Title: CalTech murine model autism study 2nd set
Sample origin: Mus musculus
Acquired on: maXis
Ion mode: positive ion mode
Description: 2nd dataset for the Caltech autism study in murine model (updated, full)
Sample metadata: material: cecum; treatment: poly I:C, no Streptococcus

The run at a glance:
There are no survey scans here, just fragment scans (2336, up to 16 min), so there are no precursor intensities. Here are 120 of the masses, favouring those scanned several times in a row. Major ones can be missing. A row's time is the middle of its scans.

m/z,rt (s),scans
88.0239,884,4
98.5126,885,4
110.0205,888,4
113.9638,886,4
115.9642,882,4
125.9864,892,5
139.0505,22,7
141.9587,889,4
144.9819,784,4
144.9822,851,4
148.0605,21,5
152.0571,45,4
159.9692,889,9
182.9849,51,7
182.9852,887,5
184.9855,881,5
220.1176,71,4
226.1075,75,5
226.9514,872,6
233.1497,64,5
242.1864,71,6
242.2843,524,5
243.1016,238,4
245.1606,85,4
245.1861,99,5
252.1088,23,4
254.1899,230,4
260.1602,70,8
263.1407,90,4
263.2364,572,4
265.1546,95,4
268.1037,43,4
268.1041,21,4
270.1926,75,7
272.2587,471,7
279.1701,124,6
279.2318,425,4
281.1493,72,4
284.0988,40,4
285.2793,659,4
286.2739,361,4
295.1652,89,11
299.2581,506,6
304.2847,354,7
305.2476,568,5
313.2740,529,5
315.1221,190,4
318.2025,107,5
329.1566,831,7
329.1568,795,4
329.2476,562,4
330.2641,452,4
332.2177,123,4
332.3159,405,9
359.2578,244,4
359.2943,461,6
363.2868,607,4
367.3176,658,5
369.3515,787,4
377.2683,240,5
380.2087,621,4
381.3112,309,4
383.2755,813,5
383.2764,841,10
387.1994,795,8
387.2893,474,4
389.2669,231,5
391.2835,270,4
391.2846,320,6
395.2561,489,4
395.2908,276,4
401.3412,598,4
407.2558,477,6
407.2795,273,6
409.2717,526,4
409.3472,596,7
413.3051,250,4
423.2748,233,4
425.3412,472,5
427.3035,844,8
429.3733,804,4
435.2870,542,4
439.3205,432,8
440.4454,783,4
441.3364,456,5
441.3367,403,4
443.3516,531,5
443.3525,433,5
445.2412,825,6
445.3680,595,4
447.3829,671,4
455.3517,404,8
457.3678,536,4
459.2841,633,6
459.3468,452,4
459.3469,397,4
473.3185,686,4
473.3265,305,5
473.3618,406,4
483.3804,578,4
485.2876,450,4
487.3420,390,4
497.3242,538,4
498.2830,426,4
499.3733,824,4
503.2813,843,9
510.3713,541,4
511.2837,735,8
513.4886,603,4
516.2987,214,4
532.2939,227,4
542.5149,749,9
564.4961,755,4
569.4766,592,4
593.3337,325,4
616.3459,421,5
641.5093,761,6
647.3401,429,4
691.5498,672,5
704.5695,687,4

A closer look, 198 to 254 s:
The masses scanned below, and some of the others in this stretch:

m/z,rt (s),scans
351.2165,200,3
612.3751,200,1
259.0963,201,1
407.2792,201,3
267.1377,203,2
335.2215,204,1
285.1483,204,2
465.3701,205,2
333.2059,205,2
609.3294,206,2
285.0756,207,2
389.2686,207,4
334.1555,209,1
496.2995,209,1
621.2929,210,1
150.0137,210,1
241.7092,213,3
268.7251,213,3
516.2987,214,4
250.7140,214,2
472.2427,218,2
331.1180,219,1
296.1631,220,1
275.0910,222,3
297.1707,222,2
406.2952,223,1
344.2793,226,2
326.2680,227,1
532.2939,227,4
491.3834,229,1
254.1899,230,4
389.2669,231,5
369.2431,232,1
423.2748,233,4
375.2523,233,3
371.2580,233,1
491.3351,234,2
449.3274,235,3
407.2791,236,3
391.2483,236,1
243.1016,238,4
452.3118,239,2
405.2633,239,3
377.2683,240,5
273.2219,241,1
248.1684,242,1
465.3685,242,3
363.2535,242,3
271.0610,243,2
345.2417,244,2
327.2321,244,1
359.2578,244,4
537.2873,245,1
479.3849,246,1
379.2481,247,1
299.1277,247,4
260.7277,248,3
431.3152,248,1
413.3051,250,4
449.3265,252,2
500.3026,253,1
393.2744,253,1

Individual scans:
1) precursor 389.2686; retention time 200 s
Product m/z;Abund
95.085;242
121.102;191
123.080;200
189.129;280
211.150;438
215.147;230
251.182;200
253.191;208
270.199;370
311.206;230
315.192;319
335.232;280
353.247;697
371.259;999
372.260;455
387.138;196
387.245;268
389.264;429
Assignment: Likely formula C24H36O4 ([M+H]+, ion C24H37O4+).

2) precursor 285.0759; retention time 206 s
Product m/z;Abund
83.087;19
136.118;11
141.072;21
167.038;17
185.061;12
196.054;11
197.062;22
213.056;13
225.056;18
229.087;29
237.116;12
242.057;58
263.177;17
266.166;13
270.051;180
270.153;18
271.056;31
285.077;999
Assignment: Composition C16H13O5+; not identified further.

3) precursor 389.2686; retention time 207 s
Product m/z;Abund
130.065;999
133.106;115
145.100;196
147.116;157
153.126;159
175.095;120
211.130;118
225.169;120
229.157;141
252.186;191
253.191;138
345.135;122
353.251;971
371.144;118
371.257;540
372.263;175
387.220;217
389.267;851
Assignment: Tentative composition C24H37O4+.

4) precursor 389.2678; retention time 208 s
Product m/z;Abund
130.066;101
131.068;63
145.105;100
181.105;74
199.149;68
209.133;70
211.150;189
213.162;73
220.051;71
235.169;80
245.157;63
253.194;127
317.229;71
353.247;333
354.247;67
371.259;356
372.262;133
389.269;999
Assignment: Composition C24H37O4+; not identified further.

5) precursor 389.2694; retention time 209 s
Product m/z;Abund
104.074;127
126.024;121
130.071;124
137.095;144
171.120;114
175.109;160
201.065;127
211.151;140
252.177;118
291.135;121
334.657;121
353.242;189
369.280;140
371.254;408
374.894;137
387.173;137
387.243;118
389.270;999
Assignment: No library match. No confident formula.

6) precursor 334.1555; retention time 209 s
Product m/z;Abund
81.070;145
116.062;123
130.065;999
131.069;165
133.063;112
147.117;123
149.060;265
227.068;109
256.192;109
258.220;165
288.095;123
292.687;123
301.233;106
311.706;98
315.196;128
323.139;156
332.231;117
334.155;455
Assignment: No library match. Formula candidates: C20H20N3O2+ 0.20. Low-mass fragments fit 147.117 C11H15+, 130.065 C9H8N+, 81.070 C6H9+. Often a marker: 130.065 (indole methylene); isomers are possible.

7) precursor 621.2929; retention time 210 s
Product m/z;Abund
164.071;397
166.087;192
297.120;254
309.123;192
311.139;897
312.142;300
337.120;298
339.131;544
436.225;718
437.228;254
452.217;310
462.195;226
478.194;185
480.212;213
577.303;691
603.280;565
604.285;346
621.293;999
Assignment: Likely formula C33H40N4O8 ([M+H]+, ion C33H41N4O8+). Class: Tetrapyrroles and derivatives.
Peak formulas, by exact mass: 621.293 C33H41N4O8+ precursor; 603.280 C33H39N4O7+ (loss of H2O); 577.303 C32H41N4O6+ (loss of CO2); 480.212 C26H30N3O6+ (loss of C7H11NO2); 462.195 C30H26N2O3+•; 452.217 C25H30N3O5+ (loss of C8H11NO3); 339.131 C14H19N4O6+; 337.120 C22H15N3O+•; 311.139 C18H19N2O3+; 309.123 C18H17N2O3+; 297.120 C12H17N4O5+; 166.087 C9H12NO2+; 164.071 C9H10NO2+

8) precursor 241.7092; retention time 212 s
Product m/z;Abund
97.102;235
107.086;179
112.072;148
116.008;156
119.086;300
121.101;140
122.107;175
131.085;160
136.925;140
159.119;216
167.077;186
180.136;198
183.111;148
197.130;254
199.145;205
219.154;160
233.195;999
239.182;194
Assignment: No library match. No confident formula.

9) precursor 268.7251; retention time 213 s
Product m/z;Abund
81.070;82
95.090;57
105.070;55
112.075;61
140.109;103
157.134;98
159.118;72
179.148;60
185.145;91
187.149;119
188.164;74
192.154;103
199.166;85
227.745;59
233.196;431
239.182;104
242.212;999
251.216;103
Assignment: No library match. No confident formula.

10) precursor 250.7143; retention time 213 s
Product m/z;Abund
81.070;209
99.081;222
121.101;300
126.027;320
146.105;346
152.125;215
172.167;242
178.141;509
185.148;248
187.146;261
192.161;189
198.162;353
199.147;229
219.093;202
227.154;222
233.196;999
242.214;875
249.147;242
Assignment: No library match. No confident formula.

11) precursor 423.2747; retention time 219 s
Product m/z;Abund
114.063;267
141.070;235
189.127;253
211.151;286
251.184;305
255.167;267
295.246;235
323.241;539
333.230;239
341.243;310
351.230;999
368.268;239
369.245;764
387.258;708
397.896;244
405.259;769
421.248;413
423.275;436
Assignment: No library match. No confident formula. Low-mass fragments fit 141.070 C11H9+.

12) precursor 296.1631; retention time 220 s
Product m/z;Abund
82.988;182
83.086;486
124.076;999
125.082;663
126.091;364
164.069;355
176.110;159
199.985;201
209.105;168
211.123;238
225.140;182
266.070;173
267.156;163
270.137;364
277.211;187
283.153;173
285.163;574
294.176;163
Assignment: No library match. No confident formula. Low-mass fragments fit 126.091 C7H12NO+, 125.082 C5H9N4+, 124.076 C7H10NO+, 83.086 C6H11+.

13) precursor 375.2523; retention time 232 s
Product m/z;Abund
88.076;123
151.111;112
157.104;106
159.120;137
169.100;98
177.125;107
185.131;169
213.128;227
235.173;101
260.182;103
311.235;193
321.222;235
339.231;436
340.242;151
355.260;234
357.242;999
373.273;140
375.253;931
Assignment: Composition C23H35O4+; not identified further.
Peak formulas, by exact mass: 375.253 C23H35O4+ precursor; 357.242 C23H33O3+ (loss of H2O); 339.231 C23H31O2+ (loss of 2 H2O); 321.222 C23H29O+ (loss of 3 H2O); 213.128 C15H17O+ (loss of C8H18O3); 151.111 C10H15O+
Ranked candidates for C23H34O4 [M+H]+: 10% CC12CCC(O)CC1CCC1C2CC(O)C2(C)C(C3=CC(=O)OC3)CCC12; 4% CCC(C1=CC(=O)OC1)C1(C)CCC2C(CCC3CC(O)CCC32C)C1=O; 3% Digitoxigenin, CC12CCC(O)CC1CCC1C2CCC2(C)C(C3=CC(=O)OC3)CCC12O; 83% none of these

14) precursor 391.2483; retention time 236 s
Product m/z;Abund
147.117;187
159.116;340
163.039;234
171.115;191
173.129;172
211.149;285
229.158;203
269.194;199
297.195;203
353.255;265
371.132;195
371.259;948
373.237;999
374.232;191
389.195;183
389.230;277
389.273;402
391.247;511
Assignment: Tentative composition C23H35O5+. Some main peaks are unassigned, so the spectrum may be mixed.

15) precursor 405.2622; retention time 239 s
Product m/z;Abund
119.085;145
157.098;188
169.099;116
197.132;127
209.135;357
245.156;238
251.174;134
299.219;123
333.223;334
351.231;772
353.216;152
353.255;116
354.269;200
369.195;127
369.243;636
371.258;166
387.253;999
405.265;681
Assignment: Composition C24H37O5+; not identified further.
Peak formulas, by exact mass: 405.265 C24H37O5+ precursor; 387.253 C24H35O4+ (loss of H2O); 369.243 C24H33O3+ (loss of 2 H2O); 351.231 C24H31O2+ (loss of 3 H2O); 333.223 C24H29O+; 197.132 C15H17+; 119.085 C9H11+
Ranked candidates for C24H36O5 [M+H]+: 15% 2beta,3beta-Dihydroxy-6-oxo-5alpha-chol-7-en-24-oic acid, CC(CCC(=O)O)C1CCC2C3=CC(=O)C4CC(O)C(O)CC4(C)C3CCC21C; 6% 3alpha,12alpha-Dihydroxy-6-oxo-5beta-chol-7-en-24-oic Acid, CC(CCC(=O)O)C1CCC2C3=CC(=O)C4CC(O)CCC4(C)C3CC(O)C21C; 3% 3a-7,12-diketo-cholanic-acid, CC(CCC(=O)O)C1CCC2C3C(=O)CC4CC(O)CCC4(C)C3CC(=O)C12C; 76% none of these

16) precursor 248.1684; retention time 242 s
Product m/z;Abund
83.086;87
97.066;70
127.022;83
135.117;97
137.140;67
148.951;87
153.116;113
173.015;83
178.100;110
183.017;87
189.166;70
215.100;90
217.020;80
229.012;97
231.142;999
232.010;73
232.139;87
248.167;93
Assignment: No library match. Formula candidates: C12H26NO2S+ 0.33. Precursor loses NH3 to 231.142. Low-mass fragments fit 83.086 C6H11+.

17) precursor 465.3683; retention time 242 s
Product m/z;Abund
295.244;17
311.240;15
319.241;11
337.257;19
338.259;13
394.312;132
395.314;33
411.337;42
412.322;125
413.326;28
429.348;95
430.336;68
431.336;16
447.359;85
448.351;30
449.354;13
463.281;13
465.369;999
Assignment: [M+H]+ of C27H48N2O4: 1,3-diaminopropane-CA, CC(CCC(=O)NCCCN)C1CCC2C3C(O)CC4CC(O)CCC4(C)C3CC(O)C12C, or an isomer much like it. Class: Steroids and steroid derivatives.
Peak formulas, by exact mass: 465.369 C27H49N2O4+ precursor; 447.359 C27H47N2O3+ (loss of H2O); 429.348 C27H45N2O2+ (loss of 2 H2O); 412.322 C27H42NO2+ (loss of 2 H2O + NH3); 411.337 C27H43N2O+ (loss of 3 H2O); 394.312 C27H40NO+; 319.241 C24H31+
Ranked candidates for C27H48N2O4 [M+H]+: 35% 1,3-diaminopropane-CA, CC(CCC(=O)NCCCN)C1CCC2C3C(O)CC4CC(O)CCC4(C)C3CC(O)C12C; 3% CC(CCC(=O)NCCCN)C1CCC2C3C(O)C(O)C4CC(O)CCC4(C)C3CCC12C (in silico); 62% none of these

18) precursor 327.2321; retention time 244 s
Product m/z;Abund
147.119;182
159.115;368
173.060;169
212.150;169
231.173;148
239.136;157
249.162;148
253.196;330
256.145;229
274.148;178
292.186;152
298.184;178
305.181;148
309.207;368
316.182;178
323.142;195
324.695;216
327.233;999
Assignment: Tentative composition C22H31O2+. Some main peaks are unassigned, so the spectrum may be mixed.

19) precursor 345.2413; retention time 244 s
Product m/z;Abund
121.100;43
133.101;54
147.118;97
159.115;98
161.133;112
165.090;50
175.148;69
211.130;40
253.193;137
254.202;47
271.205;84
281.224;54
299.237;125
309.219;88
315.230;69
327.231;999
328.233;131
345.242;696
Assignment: Composition C22H33O3+; not identified further.
Peak formulas, by exact mass: 345.242 C22H33O3+ precursor; 327.231 C22H31O2+ (loss of H2O); 299.237 C21H31O+ (loss of CH2O2); 271.205 C19H27O+ (loss of C3H6O2); 175.148 C13H19+ (loss of C9H14O3); 165.090 C10H13O2+ (loss of C12H20O); 161.133 C12H17+ (loss of C10H16O3); 133.101 C10H13+

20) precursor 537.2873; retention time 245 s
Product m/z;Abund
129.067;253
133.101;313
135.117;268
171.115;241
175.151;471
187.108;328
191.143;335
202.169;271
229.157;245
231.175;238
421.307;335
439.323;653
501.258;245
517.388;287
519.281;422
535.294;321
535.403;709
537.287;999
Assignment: Tentative composition C29H45O7S+.

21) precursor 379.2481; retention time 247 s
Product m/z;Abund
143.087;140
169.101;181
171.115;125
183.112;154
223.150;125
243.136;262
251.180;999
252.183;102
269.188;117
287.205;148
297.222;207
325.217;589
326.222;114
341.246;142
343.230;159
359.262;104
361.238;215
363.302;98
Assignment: Likely formula C22H34O5 ([M+H]+, ion C22H35O5+).
Peak formulas, by exact mass: 361.238 C22H33O4+ (loss of H2O); 325.217 C22H29O2+ (loss of 3 H2O); 297.222 C21H29O+; 251.180 C19H23+; 169.101 C13H13+

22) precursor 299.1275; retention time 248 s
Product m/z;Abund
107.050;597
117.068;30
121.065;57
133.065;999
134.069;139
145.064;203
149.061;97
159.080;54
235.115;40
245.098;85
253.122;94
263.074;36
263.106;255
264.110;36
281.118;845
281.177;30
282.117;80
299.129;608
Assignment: [M+H]+ of Enterolactone (C18H18O4); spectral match. C1(=O)OCC(Cc2cccc(O)c2)C1Cc1cccc(O)c1. Class: Lignans, neolignans and related compounds / Furanoid lignans.
Peak formulas, by exact mass: 299.129 C18H19O4+ precursor; 281.118 C18H17O3+ (loss of H2O); 263.106 C18H15O2+ (loss of 2 H2O); 253.122 C17H17O2+ (loss of CH2O2); 159.080 C11H11O+ (loss of C7H8O3); 133.065 C9H9O+ (loss of C9H10O3); 121.065 C8H9O+ (loss of C10H10O3); 107.050 C7H7O+ (piece *Cc1cccc(O)c1)

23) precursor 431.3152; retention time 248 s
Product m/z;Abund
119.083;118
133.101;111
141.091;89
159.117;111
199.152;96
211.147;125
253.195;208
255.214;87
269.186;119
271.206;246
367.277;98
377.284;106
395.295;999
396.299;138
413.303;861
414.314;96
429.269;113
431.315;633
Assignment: Composition C27H43O4+; not identified further.
Peak formulas, by exact mass: 431.315 C27H43O4+ precursor; 395.295 C27H39O2+ (loss of 2 H2O); 377.284 C27H37O+ (loss of 3 H2O); 271.206 C19H27O+ (loss of C8H16O3); 253.195 C19H25+ (loss of C8H18O4); 211.147 C16H19+; 159.117 C12H15+; 141.091 C8H13O2+; 133.101 C10H13+

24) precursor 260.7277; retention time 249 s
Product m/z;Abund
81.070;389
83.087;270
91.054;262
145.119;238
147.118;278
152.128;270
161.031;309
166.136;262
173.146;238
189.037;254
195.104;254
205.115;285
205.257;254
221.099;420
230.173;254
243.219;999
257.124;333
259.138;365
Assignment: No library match. No confident formula.

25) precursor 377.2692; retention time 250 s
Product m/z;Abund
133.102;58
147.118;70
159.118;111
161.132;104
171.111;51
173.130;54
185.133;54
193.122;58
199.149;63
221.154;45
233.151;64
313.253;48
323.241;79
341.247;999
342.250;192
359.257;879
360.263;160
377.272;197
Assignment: Likely formula C23H36O4 ([M+H]+, ion C23H37O4+). Class: Steroids and steroid derivatives.
Peak formulas, by exact mass: 377.272 C23H37O4+ precursor; 359.257 C23H35O3+ (loss of H2O); 341.247 C23H33O2+ (loss of 2 H2O); 313.253 C22H33O+ (loss of CH2O2 + H2O); 221.154 C14H21O2+ (loss of C9H16O2); 199.149 C15H19+ (loss of C8H18O4); 193.122 C12H17O2+ (loss of C11H20O2); 185.133 C14H17+ (loss of C9H20O4); 161.132 C12H17+; 133.102 C10H13+

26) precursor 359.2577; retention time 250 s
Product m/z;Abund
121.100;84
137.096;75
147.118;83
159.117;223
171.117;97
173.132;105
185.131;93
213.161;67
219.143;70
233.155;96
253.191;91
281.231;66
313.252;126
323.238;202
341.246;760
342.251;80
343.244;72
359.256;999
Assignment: Elutes with scan 25, and the two masses fit one molecule, C23H36O4, as [M+H]+ there and [M+H-H2O]+ here. So this ion is probably C23H35O3+.

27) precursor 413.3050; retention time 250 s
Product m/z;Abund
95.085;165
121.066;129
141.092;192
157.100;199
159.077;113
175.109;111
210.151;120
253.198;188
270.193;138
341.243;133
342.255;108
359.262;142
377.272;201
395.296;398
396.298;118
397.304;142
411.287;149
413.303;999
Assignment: Likely formula C27H40O3 ([M+H]+, ion C27H41O3+).

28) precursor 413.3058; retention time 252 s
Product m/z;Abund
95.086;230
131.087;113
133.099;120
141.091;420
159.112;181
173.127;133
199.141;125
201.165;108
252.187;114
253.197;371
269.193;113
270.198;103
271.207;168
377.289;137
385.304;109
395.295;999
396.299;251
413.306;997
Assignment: Tentative composition C27H41O3+. Class: Steroids and steroid derivatives.
Peak formulas, by exact mass: 413.306 C27H41O3+ precursor; 395.295 C27H39O2+ (loss of H2O); 271.207 C19H27O+ (loss of C8H14O2); 270.198 C19H26O+•; 252.187 C19H24+•; 201.165 C15H21+; 141.091 C8H13O2+; 95.086 C7H11+

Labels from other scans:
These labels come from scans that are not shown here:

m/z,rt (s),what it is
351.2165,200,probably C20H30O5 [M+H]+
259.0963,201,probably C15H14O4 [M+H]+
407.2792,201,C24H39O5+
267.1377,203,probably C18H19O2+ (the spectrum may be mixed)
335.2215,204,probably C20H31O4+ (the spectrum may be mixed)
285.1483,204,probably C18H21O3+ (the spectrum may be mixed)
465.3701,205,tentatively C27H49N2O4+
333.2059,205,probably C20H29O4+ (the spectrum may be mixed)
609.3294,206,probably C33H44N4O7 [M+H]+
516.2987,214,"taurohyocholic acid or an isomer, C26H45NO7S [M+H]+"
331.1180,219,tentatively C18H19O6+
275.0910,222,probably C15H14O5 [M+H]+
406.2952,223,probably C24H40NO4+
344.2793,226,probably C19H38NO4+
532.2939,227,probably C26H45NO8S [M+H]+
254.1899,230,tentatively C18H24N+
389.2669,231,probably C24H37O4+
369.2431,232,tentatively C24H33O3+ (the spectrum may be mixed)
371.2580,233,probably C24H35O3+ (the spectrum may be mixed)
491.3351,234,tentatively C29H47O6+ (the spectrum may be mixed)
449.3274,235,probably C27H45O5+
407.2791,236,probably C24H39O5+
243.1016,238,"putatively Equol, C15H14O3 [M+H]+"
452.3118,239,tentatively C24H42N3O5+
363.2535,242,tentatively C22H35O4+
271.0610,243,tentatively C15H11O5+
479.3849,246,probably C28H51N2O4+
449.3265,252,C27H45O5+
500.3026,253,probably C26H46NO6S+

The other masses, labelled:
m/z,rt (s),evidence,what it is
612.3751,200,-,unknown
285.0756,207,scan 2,probably C16H13O5+
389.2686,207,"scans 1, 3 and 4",probably C24H36O4 [M+H]+
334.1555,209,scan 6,unknown
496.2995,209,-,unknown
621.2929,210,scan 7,probably C33H40N4O8 [M+H]+
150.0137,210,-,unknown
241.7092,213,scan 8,unknown
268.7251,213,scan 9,unknown
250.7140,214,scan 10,unknown
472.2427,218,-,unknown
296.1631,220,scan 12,unknown
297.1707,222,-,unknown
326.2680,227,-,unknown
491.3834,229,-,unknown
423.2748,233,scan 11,unknown
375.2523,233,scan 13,C23H35O4+
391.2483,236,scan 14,tentatively C23H35O5+ (the spectrum may be mixed)
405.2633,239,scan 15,C24H37O5+
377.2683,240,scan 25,probably C23H36O4 [M+H]+
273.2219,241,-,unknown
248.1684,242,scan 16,unknown
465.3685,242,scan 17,"1,3-diaminopropane-CA or an isomer, C27H48N2O4 [M+H]+"
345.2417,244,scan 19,C22H33O3+
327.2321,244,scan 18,tentatively C22H31O2+ (the spectrum may be mixed)
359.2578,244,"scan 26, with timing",probably [M+H-H2O]+ of the molecule that gives 377.2683 (C23H36O4)
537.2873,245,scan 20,tentatively C29H45O7S+
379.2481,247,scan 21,probably C22H34O5 [M+H]+
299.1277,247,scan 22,"putatively Enterolactone, C18H18O4 [M+H]+"
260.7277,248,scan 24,unknown
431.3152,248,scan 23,C27H43O4+
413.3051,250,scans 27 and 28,probably C27H40O3 [M+H]+
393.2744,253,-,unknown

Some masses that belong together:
- At 240 s, 2 masses probably come from one molecule, C23H36O4: 377.2683 [M+H]+ and 359.2578 [M+H-H2O]+.